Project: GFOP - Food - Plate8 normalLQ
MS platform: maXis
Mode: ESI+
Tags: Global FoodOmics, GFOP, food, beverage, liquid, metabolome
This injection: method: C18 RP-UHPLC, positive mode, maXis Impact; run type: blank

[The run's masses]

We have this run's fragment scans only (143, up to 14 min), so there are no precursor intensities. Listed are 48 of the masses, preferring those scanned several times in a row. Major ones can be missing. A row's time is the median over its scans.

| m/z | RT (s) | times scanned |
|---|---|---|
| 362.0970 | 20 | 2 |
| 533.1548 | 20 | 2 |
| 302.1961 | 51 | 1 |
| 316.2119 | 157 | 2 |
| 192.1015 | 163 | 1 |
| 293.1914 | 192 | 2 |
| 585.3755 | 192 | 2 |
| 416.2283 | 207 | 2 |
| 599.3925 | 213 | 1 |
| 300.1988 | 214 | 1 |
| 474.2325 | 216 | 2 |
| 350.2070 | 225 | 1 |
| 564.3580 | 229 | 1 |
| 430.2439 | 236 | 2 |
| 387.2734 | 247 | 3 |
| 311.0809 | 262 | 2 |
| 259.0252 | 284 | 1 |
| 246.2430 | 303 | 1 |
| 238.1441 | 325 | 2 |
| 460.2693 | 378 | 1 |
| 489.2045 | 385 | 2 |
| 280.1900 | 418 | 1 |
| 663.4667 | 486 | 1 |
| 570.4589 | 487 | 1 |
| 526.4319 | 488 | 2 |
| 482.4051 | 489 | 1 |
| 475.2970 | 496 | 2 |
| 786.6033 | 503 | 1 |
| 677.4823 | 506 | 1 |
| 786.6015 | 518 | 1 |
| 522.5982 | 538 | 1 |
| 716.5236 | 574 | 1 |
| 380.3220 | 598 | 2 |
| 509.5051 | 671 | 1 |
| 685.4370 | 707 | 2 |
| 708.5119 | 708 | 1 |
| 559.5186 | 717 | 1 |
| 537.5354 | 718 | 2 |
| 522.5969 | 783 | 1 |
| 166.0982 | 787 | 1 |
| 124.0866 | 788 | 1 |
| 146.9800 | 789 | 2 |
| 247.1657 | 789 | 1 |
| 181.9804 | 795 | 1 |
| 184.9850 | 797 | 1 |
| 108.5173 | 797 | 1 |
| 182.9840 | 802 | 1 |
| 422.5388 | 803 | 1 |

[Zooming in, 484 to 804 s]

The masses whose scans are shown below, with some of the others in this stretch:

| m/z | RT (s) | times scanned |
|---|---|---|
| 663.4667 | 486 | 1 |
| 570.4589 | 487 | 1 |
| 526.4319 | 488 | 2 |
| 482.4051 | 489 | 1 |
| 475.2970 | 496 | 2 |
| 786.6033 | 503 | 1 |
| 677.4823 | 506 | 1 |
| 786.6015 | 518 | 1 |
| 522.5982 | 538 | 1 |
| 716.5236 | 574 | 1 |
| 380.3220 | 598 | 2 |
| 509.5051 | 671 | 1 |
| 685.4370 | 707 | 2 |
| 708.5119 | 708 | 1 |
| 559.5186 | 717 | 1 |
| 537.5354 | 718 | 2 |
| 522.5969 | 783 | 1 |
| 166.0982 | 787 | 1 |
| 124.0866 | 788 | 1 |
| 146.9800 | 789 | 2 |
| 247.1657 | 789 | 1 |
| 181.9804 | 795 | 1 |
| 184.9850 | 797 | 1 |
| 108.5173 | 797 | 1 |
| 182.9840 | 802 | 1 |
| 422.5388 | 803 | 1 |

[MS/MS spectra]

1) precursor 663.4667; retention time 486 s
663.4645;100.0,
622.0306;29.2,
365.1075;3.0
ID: Ion formula probably C33H68NaO11+. This ion alone may not settle the call.

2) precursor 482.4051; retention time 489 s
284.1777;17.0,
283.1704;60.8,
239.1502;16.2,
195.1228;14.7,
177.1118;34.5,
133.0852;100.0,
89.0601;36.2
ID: Likely formula C25H52O7 ([M+NH4]+, ion C25H56NO7+). Confidence 0.89. Class: Organooxygen compounds.
Possible structures for C25H52O7 [M+NH4]+ (probability): CCCCCCCCCCCCCOCCOCCOCCOCCOCCOCCO: 24%; CCCCCCCCCCCC(C)OCCOCCOCCOCCOCCOCCO (in silico): 8%; not listed: 68%
Annotated peaks: m/z 195.1228 C8H19O5+

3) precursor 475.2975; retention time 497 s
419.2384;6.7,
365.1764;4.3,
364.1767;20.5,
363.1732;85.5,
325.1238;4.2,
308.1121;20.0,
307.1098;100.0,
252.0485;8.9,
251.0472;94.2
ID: Ion formula probably C28H44O4P+. This ion alone may not settle the call. Confidence 0.66.
Annotated peaks: m/z 307.1098 C16H20O4P+

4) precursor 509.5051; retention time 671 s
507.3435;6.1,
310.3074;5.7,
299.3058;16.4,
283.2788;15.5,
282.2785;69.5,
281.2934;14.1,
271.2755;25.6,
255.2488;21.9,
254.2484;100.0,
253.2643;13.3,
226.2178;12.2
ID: [M+H]+ of C32H64N2O2; a weak lead is N-[2-(tetradecanoylamino)ethyl]hexadecanamide, CCCCCCCCCCCCCCCC(=O)NCCNC(=O)CCCCCCCCCCCCC or something close to it. Confidence 0.50. Class: Fatty Acyls.
Annotated peaks: m/z 253.2643 C16H33N2+; m/z 254.2484 C16H32NO+; m/z 281.2934 C18H37N2+; m/z 282.2785 C18H36NO+; m/z 299.3058 C18H39N2O+

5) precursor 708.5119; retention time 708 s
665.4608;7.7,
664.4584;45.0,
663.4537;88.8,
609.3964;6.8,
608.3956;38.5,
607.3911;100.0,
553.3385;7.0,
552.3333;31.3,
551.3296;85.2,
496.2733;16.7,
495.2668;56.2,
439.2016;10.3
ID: Mass differences fit C2H7N to 663.4537. Formula candidates: C44H71NO4P+, score 0.09.

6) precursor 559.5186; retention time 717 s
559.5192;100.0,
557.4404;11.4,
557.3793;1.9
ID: Composition C34H68N2NaO2+; not identified further. This ion alone may not settle the call.

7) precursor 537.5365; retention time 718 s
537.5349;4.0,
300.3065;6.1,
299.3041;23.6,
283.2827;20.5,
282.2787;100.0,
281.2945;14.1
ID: [M+H]+ of C34H68N2O2; a weak lead is N-[2-(hexadecanoylamino)ethyl]hexadecanamide, CCCCCCCCCCCCCCCC(=O)NCCNC(=O)CCCCCCCCCCCCCCC or something close to it. Confidence 0.68. Class: Fatty Acyls.
Annotated peaks: m/z 281.2945 C18H37N2+; m/z 282.2787 C18H36NO+; m/z 299.3041 C18H39N2O+; m/z 537.5349 precursor

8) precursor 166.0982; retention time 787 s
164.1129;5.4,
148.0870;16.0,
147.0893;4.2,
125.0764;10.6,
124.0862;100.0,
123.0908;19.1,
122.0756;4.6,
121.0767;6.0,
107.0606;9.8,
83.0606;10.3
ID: Likely formula C8H11N3O ([M+H]+, ion C8H12N3O+). Confidence 0.80.
Possible structures for C8H11N3O [M+H]+ (probability): N-(2,4-diaminophenyl)acetamide, CC(=O)Nc1ccc(N)cc1N: 6%; CC(=O)Nc1ccc(C)c(N)n1 (in silico): 5%; CC(=O)Nc1nc(N)ccc1C (in silico): 4%; CC(=O)Nc1cc(C)cc(N)n1 (in silico): 4%; not listed: 81%
Annotated peaks: m/z 83.0606 C4H7N2+; m/z 107.0606 C6H7N2+; m/z 121.0767 C7H9N2+; m/z 123.0908 C7H11N2+; m/z 124.0862 C6H10N3+; m/z 148.0870 C8H10N3+

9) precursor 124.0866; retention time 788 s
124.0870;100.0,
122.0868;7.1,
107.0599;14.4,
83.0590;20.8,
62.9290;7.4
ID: Composition C6H10N3+; not identified further. A better scan would help confirm this.

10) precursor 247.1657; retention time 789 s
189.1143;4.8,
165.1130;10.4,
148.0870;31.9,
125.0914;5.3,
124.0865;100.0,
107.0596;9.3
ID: Ion formula probably C12H19N6+. Confidence 0.74.
Annotated peaks: m/z 107.0596 C6H7N2+; m/z 124.0865 C6H10N3+; m/z 148.0870 C8H10N3+; m/z 165.1130 C8H13N4+

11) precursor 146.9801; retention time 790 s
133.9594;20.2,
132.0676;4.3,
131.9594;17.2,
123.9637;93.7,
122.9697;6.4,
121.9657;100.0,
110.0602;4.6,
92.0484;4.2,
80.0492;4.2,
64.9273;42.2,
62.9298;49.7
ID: Reads as inorganic or metal-containing ion. Confidence 0.80.

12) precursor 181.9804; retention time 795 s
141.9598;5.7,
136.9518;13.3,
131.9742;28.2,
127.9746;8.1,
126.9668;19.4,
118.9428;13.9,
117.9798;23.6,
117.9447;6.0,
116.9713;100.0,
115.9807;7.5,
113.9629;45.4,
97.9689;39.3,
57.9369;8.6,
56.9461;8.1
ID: Reads as inorganic or metal-containing ion. Confidence 0.80.

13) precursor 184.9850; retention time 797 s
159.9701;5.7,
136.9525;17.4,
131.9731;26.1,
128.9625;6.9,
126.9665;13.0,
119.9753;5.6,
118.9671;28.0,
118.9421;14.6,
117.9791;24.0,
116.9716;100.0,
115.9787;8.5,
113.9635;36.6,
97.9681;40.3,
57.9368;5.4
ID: Reads as inorganic or metal-containing ion. A better scan would help confirm this. Confidence 0.78.

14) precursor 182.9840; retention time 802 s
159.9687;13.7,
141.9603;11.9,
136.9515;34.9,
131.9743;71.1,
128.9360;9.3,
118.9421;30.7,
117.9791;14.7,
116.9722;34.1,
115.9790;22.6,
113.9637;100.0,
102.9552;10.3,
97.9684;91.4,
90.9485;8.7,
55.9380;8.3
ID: Reads as inorganic or metal-containing ion. Confidence 0.80.

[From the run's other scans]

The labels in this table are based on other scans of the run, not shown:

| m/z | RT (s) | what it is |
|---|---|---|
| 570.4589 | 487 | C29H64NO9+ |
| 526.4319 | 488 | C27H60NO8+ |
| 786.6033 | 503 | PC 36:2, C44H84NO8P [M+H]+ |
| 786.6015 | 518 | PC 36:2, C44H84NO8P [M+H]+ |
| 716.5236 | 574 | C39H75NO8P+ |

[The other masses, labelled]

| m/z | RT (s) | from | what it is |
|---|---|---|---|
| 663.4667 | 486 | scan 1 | tentatively C33H68NaO11+ |
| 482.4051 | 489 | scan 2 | probably C25H52O7 [M+NH4]+ |
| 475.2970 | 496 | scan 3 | tentatively C28H44O4P+ |
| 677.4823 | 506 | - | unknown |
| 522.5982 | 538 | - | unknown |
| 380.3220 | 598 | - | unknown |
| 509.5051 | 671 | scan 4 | tentatively N-[2-(tetradecanoylamino)ethyl]hexadecanamide or an isomer, C32H64N2O2 [M+H]+, usually a lab contaminant |
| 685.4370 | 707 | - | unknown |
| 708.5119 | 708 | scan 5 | unknown |
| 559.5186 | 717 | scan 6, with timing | probably [M+Na]+ of the molecule that gives 537.5354 (tentatively N-[2-(hexadecanoylamino)ethyl]hexadecanamide or an isomer), usually a lab contaminant |
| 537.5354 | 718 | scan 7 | tentatively N-[2-(hexadecanoylamino)ethyl]hexadecanamide or an isomer, C34H68N2O2 [M+H]+, usually a lab contaminant |
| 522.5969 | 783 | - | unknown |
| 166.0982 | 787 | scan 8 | probably C8H11N3O [M+H]+ |
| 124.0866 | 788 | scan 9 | probably C6H10N3+ |
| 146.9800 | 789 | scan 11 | probably an inorganic or metal-containing ion |
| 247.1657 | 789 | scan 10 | tentatively C12H19N6+ |
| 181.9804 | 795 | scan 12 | probably an inorganic or metal-containing ion |
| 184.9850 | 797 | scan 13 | probably an inorganic or metal-containing ion |
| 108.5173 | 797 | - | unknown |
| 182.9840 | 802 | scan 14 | probably an inorganic or metal-containing ion |
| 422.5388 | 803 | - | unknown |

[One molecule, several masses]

- At 718 s, 2 masses probably come from one molecule, tentatively N-[2-(hexadecanoylamino)ethyl]hexadecanamide or an isomer (C34H68N2O2), usually a lab contaminant: 537.5354 [M+H]+ and 559.5186 [M+Na]+.